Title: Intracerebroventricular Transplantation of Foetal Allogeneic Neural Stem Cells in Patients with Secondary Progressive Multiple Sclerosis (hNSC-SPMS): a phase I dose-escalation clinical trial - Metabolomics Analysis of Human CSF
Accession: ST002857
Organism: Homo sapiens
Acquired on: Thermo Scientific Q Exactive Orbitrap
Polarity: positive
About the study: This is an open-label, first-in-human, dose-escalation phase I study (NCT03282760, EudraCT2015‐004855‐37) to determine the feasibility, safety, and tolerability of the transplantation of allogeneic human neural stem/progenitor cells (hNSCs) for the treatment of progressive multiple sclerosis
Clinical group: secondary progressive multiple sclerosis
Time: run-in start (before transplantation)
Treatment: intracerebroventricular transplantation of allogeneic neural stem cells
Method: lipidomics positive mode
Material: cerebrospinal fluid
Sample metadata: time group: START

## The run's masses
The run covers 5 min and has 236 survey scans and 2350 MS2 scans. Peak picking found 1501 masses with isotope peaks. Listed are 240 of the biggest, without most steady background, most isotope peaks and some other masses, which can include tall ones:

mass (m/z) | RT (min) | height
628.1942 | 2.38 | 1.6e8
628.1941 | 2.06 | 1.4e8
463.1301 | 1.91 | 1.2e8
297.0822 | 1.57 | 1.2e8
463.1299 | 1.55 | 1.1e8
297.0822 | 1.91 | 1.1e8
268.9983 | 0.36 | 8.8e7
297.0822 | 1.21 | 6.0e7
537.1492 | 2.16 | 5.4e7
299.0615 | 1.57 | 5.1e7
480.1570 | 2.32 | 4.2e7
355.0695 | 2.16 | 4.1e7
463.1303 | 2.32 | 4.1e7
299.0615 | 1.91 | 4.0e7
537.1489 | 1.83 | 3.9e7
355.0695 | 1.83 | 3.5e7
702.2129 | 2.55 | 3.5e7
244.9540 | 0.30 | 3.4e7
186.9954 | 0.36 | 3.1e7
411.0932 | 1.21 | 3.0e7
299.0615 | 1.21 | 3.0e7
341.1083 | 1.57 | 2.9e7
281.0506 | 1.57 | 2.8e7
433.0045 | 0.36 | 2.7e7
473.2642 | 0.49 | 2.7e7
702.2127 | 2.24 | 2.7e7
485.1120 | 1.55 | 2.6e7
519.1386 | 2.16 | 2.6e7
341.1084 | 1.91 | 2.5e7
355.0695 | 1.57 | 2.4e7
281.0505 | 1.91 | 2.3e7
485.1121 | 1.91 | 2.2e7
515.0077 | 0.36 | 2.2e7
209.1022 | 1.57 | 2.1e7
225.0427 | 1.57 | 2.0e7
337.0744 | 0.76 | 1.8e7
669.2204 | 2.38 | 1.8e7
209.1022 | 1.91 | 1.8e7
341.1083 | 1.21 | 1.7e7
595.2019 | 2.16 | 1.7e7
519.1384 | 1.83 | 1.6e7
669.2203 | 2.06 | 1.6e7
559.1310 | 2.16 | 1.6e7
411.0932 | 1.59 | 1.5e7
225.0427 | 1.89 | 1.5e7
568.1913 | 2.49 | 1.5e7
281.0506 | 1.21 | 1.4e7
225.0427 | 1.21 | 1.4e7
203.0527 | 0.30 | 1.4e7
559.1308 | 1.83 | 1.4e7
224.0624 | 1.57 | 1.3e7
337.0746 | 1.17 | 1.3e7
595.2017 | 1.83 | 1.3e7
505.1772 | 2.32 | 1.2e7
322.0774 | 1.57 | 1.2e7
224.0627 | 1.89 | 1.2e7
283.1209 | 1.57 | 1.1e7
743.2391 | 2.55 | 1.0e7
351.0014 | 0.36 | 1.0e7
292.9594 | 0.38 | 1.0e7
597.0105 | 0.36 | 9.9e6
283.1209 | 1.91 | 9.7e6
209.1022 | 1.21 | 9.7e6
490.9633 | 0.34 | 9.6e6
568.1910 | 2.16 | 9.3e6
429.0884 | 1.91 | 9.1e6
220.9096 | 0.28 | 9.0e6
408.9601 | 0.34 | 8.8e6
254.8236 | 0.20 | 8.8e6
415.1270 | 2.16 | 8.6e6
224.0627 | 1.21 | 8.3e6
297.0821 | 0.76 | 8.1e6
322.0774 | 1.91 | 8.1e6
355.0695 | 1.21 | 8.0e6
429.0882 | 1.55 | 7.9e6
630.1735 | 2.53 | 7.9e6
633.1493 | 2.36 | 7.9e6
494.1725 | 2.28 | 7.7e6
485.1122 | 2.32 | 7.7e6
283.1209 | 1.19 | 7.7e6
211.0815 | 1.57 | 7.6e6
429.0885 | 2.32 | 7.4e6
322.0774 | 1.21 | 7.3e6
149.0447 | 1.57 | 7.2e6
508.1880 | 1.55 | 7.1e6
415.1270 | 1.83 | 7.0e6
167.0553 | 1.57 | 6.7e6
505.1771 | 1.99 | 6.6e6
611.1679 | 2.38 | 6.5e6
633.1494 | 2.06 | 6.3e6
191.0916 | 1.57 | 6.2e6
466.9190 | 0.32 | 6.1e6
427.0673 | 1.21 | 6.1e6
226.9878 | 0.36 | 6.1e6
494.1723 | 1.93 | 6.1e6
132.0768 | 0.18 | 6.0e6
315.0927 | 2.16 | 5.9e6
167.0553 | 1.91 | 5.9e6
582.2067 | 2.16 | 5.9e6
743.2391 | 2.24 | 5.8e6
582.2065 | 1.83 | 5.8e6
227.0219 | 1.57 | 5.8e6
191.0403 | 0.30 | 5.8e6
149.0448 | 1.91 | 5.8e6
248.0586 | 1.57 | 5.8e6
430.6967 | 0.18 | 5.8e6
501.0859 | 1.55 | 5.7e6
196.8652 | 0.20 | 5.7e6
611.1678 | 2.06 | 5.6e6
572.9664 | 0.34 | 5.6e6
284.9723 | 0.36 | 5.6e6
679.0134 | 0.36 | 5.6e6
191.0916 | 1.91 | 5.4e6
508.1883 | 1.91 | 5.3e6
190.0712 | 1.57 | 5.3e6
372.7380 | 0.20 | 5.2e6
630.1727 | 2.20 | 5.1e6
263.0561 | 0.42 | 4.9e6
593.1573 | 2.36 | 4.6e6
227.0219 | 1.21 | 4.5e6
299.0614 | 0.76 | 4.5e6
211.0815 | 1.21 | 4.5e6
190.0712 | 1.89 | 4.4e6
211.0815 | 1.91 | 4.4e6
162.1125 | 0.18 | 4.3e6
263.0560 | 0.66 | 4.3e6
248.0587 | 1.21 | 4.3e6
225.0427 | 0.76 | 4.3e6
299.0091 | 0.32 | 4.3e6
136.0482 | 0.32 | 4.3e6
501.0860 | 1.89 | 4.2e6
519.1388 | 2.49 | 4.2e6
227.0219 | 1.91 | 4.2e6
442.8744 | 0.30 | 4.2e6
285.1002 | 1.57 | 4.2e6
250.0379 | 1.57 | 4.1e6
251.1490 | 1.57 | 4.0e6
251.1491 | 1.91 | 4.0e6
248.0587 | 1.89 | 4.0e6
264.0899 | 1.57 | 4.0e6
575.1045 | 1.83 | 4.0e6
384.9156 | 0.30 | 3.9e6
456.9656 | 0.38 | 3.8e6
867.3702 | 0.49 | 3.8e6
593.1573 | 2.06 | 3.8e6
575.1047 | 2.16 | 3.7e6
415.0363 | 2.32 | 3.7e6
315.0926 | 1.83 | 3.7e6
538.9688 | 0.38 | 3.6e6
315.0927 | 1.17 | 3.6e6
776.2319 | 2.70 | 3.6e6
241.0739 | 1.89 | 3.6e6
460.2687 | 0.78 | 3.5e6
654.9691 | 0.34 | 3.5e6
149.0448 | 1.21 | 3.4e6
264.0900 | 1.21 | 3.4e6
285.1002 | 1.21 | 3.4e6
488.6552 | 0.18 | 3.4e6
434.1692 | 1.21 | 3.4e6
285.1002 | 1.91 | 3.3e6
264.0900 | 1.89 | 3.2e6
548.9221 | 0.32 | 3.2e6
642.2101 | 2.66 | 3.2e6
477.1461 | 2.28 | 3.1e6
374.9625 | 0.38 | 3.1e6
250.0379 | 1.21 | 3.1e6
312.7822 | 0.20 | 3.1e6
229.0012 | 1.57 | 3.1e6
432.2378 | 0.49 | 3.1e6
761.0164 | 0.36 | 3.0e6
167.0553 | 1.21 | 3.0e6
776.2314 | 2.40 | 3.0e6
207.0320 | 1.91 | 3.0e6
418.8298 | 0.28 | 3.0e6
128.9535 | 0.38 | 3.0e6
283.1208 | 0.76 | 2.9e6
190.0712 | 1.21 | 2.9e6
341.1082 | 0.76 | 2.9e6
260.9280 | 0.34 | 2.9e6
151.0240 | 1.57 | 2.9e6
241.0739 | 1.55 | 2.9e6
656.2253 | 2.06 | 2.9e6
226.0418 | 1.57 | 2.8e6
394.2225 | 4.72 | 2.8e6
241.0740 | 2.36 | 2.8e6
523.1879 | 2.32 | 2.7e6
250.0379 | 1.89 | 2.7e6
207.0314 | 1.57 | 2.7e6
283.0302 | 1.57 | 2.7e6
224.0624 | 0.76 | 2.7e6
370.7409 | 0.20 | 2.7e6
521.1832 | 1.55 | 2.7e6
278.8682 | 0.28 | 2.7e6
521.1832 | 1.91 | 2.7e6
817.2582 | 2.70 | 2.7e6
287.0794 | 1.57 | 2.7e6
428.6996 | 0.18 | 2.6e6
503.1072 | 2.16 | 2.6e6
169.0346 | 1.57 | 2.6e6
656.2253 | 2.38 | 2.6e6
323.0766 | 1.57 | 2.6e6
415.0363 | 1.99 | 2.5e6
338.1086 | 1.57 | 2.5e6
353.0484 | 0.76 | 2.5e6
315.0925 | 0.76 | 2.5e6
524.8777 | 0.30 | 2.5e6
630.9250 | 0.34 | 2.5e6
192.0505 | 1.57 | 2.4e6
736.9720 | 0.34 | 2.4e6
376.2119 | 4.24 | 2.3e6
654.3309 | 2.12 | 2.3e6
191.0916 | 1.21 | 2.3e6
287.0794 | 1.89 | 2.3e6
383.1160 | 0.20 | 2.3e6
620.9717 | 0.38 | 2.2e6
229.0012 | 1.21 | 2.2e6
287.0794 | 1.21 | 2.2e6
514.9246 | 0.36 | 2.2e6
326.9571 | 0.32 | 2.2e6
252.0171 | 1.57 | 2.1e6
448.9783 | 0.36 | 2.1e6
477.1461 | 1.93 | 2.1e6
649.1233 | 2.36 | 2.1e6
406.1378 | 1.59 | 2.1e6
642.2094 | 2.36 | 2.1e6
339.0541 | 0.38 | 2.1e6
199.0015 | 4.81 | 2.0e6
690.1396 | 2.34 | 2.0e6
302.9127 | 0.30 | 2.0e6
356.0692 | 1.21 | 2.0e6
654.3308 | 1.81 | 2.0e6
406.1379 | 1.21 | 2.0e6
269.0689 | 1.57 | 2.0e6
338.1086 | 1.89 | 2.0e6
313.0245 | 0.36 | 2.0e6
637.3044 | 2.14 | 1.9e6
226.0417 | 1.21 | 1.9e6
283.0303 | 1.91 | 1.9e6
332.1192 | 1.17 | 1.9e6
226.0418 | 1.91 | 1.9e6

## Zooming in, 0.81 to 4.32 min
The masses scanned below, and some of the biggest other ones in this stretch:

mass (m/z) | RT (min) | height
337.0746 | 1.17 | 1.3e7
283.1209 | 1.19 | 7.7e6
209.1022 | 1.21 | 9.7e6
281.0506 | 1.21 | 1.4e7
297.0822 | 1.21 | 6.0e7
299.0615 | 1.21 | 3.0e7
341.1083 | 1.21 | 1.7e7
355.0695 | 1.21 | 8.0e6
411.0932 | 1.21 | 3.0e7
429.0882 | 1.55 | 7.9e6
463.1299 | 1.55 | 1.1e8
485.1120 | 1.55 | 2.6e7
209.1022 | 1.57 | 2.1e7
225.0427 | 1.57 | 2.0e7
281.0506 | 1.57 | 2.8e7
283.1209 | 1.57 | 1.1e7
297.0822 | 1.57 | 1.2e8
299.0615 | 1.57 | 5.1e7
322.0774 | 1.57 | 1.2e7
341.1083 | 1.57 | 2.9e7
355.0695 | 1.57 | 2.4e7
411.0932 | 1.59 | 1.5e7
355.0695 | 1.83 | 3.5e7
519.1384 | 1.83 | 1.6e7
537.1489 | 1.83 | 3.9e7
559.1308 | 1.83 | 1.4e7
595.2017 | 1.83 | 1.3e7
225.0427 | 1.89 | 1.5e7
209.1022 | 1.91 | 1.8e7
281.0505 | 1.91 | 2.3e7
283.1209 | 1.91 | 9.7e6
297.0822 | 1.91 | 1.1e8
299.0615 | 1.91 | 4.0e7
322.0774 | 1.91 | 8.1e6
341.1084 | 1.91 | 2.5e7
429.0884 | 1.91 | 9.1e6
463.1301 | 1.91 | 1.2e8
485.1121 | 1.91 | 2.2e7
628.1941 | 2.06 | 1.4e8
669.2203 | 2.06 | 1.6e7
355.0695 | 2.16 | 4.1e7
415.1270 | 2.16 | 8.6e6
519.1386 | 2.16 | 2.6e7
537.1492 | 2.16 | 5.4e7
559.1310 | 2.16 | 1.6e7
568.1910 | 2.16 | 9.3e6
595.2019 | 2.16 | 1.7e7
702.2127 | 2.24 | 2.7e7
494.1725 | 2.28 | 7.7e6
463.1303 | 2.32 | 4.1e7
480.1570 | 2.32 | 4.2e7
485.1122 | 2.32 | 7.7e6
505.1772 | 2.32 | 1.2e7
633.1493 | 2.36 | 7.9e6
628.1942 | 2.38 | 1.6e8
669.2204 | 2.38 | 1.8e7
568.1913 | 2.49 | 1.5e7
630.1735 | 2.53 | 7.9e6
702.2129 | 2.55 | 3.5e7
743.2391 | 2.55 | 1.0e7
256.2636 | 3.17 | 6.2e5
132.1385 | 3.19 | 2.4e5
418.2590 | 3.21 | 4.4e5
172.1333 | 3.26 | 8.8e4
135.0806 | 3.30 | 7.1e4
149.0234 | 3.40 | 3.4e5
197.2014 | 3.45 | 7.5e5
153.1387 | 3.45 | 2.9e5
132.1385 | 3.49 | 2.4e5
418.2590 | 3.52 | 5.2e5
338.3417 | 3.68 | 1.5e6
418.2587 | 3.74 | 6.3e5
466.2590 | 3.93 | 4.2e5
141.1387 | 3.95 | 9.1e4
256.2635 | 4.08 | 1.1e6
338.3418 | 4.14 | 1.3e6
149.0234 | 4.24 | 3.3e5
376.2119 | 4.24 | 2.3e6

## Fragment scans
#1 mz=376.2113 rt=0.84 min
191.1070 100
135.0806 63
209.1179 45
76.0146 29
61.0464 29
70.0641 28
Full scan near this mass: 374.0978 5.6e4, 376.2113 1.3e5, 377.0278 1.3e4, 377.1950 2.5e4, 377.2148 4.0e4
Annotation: [M+NH4]+ of C21H26O5, probably Bisphenol A (2,3-dihydroxypropyl) glycidyl ether, CC(C)(c1ccc(OCC(O)CO)cc1)c1ccc(OCC2CO2)cc1. Estimated probability 0.85. Class: Benzene and substituted derivatives.
Candidates for C21H26O5 [M+NH4]+, with the chance of each: Bisphenol A (2,3-dihydroxypropyl) glycidyl ether, CC(C)(c1ccc(OCC(O)CO)cc1)c1ccc(OCC2CO2)cc1: 85% | something else: 15%

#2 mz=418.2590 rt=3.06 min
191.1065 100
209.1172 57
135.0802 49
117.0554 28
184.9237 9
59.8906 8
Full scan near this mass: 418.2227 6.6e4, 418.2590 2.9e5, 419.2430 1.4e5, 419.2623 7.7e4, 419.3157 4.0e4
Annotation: Ion C24H36NO5+, likely [M+NH4]+ of C24H32O5; structure open. Estimated probability 0.98.
Candidates for C24H32O5 [M+NH4]+, with the chance of each: CCCOCC(O)COc1ccc(C(C)(C)c2ccc(OCC3CO3)cc2)cc1: 27% | CC(C)OCC(O)COc1ccc(C(C)(C)c2ccc(OCC3CO3)cc2)cc1 (in silico): 16% | something else: 57%

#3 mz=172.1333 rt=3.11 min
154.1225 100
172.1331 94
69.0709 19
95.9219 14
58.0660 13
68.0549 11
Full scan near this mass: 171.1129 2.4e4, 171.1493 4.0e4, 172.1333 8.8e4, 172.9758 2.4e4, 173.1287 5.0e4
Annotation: Ion C9H18NO2+, likely [M+H]+ of C9H17NO2; structure open. Estimated probability 0.77.

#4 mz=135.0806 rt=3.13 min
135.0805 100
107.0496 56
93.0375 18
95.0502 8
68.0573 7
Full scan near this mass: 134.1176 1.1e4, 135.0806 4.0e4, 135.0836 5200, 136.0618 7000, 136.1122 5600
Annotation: Composition C9H11O+; not identified further. Estimated probability 1.00.
Candidates, with the chance of each: 1-phenoxypropan-2-ol, CC(O)COc1ccccc1 as [M+H-H2O]+: 15% | anol, CC=Cc1ccc(O)cc1 as [M+H]+: 5% | something else: 80%

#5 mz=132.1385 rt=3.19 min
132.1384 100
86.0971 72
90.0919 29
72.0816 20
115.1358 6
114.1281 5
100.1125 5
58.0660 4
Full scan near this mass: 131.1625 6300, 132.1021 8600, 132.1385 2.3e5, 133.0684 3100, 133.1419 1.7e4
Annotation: Composition C7H18NO+; not identified further. Estimated probability 1.00. Class: Organonitrogen compounds.

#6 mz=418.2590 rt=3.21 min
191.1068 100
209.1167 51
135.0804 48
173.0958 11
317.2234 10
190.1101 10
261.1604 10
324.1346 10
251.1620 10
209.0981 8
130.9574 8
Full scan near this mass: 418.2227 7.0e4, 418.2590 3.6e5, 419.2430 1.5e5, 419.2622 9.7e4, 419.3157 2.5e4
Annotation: Ion C24H36NO5+, likely [M+NH4]+ of C24H32O5; structure open. Estimated probability 0.96. Class: Benzene and substituted derivatives.
Candidates for C24H32O5 [M+NH4]+, with the chance of each: CCCOCC(O)COc1ccc(C(C)(C)c2ccc(OCC3CO3)cc2)cc1: 27% | CC(C)OCC(O)COc1ccc(C(C)(C)c2ccc(OCC3CO3)cc2)cc1 (in silico): 16% | something else: 57%

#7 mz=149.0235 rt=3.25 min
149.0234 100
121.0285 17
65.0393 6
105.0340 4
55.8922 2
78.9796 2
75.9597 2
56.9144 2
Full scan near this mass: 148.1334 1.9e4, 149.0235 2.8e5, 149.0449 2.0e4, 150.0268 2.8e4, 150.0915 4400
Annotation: Composition C8H5O3+; not identified further. Estimated probability 1.00.

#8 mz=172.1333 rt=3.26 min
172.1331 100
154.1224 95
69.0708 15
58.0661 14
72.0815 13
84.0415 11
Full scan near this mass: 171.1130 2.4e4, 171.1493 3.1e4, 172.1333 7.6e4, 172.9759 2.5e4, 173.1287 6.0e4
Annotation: Ion C9H18NO2+, likely [M+H]+ of C9H17NO2; structure open. Estimated probability 0.80.

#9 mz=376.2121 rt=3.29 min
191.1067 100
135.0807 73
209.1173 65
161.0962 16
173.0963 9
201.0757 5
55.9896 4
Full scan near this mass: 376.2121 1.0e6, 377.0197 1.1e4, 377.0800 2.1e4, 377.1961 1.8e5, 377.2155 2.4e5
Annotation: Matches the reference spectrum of Bisphenol A (2,3-dihydroxypropyl) glycidyl ether. Formula C21H26O5, ion [M+NH4]+, structure CC(C)(c1ccc(OCC(O)CO)cc1)c1ccc(OCC2CO2)cc1.

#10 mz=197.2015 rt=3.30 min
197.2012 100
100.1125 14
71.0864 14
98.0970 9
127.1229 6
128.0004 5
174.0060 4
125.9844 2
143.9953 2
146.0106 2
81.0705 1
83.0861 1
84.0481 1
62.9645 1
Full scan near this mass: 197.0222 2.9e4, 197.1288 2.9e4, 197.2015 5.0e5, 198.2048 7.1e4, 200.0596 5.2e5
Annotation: Composition C12H25N2+; not identified further. Estimated probability 0.99.

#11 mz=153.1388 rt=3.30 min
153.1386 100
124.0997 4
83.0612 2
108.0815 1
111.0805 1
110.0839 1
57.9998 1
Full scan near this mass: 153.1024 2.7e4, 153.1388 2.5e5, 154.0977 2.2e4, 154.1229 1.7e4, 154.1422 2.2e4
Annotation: Composition C9H17N2+; not identified further. Estimated probability 0.99.

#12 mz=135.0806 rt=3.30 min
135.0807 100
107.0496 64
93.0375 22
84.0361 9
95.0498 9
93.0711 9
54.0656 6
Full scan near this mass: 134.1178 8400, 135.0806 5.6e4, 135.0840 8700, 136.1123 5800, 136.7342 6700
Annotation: Composition C9H11O+; not identified further. Estimated probability 1.00.
Candidates for C9H10O [M+H]+, with the chance of each: Chavicol, C=CCc1ccc(O)cc1: 4% | nona-1,3,5,6,8-pentaen-4-ol, C=CC=C=CC(O)=CC=C: 4% | 2-allylphenol, C=CCc1ccccc1O: 4% | something else: 88%

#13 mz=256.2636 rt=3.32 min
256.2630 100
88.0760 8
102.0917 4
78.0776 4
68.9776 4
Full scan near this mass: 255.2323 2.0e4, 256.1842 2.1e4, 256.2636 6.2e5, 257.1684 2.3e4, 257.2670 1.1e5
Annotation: Composition C16H34NO+; not identified further. Estimated probability 1.00.
Candidates for C16H33NO [M+H]+, with the chance of each: Palmitamide, CCCCCCCCCCCCCCCC(N)=O: 37% | N-(12-methyltridecyl)acetamide, CC(=O)NCCCCCCCCCCCC(C)C: 4% | N-tetradecylacetamide, CCCCCCCCCCCCCCNC(C)=O: 4% | something else: 55%

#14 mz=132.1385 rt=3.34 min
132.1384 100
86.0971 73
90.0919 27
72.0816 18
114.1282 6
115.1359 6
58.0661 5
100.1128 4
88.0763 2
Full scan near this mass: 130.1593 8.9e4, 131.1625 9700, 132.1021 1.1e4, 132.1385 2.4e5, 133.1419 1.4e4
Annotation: Composition C7H18NO+; not identified further. Estimated probability 1.00. Class: Organonitrogen compounds.

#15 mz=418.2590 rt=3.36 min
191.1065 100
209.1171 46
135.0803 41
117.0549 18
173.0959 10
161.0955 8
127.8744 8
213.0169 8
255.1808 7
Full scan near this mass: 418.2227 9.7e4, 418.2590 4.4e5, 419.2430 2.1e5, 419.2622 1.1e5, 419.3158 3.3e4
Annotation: Ion C24H36NO5+, likely [M+NH4]+ of C24H32O5; structure open. Estimated probability 0.99. Class: Benzene and substituted derivatives.
Candidates for C24H32O5 [M+NH4]+, with the chance of each: CCCOCC(O)COc1ccc(C(C)(C)c2ccc(OCC3CO3)cc2)cc1: 27% | CC(C)OCC(O)COc1ccc(C(C)(C)c2ccc(OCC3CO3)cc2)cc1 (in silico): 16% | something else: 57%

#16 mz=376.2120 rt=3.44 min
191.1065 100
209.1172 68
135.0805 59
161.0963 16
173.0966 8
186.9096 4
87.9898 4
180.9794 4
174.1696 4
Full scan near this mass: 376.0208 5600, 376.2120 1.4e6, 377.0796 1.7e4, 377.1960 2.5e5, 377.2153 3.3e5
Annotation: C21H26O5, seen as [M+NH4]+. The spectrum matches Bisphenol A (2,3-dihydroxypropyl) glycidyl ether, C(Oc1ccc(C(C)(C)c2ccc(OCC(O)CO)cc2)cc1)C1CO1 (MSI level 2). Isomers are not excluded.

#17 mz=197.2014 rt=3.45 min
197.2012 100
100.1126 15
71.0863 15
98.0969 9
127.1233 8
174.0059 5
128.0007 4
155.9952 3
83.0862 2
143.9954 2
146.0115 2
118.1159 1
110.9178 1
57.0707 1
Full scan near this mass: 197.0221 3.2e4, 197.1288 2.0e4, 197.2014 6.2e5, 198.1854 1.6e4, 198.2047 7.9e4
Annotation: Composition C12H25N2+; not identified further. Estimated probability 0.99.

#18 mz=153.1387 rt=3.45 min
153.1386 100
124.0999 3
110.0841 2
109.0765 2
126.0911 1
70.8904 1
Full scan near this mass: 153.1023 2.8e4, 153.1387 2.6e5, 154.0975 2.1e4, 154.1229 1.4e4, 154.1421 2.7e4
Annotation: Composition C9H17N2+; not identified further. Estimated probability 0.99.

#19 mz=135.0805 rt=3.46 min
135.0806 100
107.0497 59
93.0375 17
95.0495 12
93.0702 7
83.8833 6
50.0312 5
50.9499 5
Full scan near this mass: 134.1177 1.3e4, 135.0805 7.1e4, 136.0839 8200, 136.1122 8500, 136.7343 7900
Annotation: Composition C9H11O+; not identified further. Estimated probability 0.98.

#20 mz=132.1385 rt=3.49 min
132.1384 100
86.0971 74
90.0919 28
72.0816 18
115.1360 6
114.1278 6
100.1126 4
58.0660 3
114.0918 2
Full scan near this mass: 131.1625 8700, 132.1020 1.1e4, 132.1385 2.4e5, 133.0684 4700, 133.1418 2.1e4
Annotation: Composition C7H18NO+; not identified further. Estimated probability 1.00. Class: Organonitrogen compounds.

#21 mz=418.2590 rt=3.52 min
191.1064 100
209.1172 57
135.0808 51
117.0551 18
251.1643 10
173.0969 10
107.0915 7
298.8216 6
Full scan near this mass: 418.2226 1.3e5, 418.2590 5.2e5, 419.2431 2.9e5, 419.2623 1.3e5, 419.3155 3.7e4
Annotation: Ion C24H36NO5+, likely [M+NH4]+ of C24H32O5; structure open. Estimated probability 0.99. Class: Benzene and substituted derivatives.
Candidates for C24H32O5 [M+NH4]+, with the chance of each: CCCOCC(O)COc1ccc(C(C)(C)c2ccc(OCC3CO3)cc2)cc1: 27% | CC(C)OCC(O)COc1ccc(C(C)(C)c2ccc(OCC3CO3)cc2)cc1 (in silico): 16% | something else: 57%

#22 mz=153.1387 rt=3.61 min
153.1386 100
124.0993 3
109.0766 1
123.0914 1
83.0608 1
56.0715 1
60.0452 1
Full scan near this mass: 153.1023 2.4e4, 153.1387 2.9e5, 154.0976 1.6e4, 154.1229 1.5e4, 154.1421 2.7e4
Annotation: Composition C9H17N2+; not identified further. Estimated probability 1.00.

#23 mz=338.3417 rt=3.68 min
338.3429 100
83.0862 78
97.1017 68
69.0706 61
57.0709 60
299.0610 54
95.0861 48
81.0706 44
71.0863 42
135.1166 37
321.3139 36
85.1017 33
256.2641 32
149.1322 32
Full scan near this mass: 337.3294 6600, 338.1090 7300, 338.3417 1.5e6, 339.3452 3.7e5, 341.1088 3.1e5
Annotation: FA 22:1 amide, C22H43NO, [M+H]+ (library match).

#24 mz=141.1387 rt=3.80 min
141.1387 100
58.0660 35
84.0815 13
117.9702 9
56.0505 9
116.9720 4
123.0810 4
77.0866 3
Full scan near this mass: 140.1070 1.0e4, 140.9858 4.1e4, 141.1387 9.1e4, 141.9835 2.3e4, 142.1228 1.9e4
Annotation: Composition C8H17N2+; not identified further. Estimated probability 1.00.

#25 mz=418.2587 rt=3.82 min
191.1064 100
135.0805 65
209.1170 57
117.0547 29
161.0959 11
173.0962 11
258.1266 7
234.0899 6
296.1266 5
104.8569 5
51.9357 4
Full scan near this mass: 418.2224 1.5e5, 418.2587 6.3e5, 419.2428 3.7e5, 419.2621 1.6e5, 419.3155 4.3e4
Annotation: Ion C24H36NO5+, likely [M+NH4]+ of C24H32O5; structure open. Estimated probability 0.99. Class: Benzene and substituted derivatives.
Candidates for C24H32O5 [M+NH4]+, with the chance of each: CCCOCC(O)COc1ccc(C(C)(C)c2ccc(OCC3CO3)cc2)cc1: 27% | CC(C)OCC(O)COc1ccc(C(C)(C)c2ccc(OCC3CO3)cc2)cc1 (in silico): 16% | something else: 57%

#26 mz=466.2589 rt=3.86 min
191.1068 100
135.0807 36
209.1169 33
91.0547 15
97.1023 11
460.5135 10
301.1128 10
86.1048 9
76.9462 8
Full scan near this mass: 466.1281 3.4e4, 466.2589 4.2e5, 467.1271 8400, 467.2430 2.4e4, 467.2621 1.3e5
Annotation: Ion C28H36NO5+, likely [M+NH4]+ of C28H32O5; structure open. Estimated probability 0.91. Class: Benzene and substituted derivatives.
Candidates for C28H32O5 [M+NH4]+, with the chance of each: CC(C)(c1ccc(OCC(O)COCc2ccccc2)cc1)c1ccc(OCC2CO2)cc1 (in silico): 19% | something else: 81%

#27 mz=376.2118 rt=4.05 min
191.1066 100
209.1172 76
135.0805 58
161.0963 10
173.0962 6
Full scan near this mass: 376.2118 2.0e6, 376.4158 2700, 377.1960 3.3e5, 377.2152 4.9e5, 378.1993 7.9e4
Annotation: [M+NH4]+, C21H26O5, CC(C)(c1ccc(OCC(O)CO)cc1)c1ccc(OCC2CO2)cc1, Bisphenol A (2,3-dihydroxypropyl) glycidyl ether [level 2]

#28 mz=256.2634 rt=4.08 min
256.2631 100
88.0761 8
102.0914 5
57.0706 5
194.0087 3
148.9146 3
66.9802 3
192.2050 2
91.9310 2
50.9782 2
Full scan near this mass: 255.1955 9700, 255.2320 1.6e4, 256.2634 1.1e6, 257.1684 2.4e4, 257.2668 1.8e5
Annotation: Composition C16H34NO+; not identified further. Estimated probability 0.97.
Candidates for C16H33NO [M+H]+, with the chance of each: 4-Dodecylmorpholine, CCCCCCCCCCCCN1CCOCC1: 40% | Palmitamide, CCCCCCCCCCCCCCCC(N)=O: 12% | something else: 48%

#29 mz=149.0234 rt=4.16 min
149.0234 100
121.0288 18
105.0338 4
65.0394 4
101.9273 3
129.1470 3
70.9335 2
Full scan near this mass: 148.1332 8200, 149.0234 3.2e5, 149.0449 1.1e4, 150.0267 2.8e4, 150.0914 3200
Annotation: Composition C8H5O3+; not identified further. Estimated probability 1.00.

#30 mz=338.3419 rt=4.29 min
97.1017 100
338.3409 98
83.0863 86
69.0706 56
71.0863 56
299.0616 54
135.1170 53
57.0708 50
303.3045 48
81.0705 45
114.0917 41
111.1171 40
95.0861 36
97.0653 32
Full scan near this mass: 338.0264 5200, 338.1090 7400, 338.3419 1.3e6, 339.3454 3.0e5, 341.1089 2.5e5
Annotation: [M+H]+ of FA 22:1 amide, C22H43NO. Estimated probability 0.91.

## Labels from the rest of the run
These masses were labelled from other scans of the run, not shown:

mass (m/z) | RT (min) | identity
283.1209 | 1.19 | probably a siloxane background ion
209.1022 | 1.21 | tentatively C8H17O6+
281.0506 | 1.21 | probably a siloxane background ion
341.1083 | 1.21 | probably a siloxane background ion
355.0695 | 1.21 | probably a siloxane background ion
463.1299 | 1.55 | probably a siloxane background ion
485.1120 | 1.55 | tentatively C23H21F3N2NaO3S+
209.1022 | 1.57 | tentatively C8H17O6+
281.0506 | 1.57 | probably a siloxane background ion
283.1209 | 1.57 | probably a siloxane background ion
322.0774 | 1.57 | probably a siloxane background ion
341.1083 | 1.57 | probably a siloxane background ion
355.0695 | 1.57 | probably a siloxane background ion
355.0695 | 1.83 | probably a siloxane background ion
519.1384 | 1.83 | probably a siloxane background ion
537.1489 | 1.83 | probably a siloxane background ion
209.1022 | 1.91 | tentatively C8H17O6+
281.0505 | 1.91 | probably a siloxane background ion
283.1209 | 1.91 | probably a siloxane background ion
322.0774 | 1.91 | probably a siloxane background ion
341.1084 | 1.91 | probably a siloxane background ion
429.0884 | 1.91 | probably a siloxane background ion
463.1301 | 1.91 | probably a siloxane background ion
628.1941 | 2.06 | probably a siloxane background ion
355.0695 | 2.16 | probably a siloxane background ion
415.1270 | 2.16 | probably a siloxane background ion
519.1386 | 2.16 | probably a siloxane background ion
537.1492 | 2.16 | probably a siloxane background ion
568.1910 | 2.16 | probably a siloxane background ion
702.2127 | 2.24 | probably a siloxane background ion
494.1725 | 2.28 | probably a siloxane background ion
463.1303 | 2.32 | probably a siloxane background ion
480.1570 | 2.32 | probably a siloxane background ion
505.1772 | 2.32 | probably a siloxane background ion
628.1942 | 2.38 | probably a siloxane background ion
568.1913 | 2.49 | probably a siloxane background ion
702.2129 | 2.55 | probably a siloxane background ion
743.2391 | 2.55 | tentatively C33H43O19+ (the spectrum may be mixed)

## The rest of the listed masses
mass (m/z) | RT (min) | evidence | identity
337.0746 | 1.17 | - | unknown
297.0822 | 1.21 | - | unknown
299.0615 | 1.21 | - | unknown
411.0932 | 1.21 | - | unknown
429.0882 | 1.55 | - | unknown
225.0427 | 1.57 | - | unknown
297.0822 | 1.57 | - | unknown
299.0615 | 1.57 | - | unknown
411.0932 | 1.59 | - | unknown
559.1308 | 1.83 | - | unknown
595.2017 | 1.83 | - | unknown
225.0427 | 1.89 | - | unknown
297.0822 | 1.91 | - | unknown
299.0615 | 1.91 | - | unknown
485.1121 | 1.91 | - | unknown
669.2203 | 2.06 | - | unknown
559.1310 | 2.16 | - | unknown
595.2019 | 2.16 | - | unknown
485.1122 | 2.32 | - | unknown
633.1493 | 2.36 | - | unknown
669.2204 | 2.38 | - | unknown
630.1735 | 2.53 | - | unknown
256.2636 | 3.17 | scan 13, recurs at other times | C16H34NO+ (perhaps background, or a peak's tail)
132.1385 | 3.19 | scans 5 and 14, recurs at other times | C7H18NO+ (perhaps background, or a peak's tail)
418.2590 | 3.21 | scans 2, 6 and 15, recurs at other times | probably C24H32O5 [M+NH4]+ (perhaps background, or a peak's tail)
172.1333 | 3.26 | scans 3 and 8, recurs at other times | probably C9H17NO2 [M+H]+ (perhaps background, or a peak's tail)
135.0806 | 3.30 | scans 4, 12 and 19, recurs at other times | C9H11O+ (perhaps background, or a peak's tail)
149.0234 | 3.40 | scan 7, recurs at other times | C8H5O3+ (perhaps background, or a peak's tail)
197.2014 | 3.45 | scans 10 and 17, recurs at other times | C12H25N2+ (perhaps background, or a peak's tail)
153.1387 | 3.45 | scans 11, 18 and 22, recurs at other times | C9H17N2+ (perhaps background, or a peak's tail)
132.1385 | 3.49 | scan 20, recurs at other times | C7H18NO+ (perhaps background, or a peak's tail)
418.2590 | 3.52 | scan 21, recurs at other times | probably C24H32O5 [M+NH4]+ (perhaps background, or a peak's tail)
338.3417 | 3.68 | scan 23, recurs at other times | putatively FA 22:1 amide, C22H43NO [M+H]+, usually a lab contaminant (perhaps background, or a peak's tail)
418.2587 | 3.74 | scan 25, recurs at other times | probably C24H32O5 [M+NH4]+ (perhaps background, or a peak's tail)
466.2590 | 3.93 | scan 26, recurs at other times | probably C28H32O5 [M+NH4]+ (perhaps background, or a peak's tail)
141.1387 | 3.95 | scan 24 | C8H17N2+
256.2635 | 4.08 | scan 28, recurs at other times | C16H34NO+ (perhaps background, or a peak's tail)
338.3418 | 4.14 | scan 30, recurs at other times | FA 22:1 amide, C22H43NO [M+H]+, usually a lab contaminant (perhaps background, or a peak's tail)
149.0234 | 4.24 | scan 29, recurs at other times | C8H5O3+ (perhaps background, or a peak's tail)
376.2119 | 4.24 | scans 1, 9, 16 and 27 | likely Bisphenol A (2,3-dihydroxypropyl) glycidyl ether, C21H26O5 [M+NH4]+, usually a lab contaminant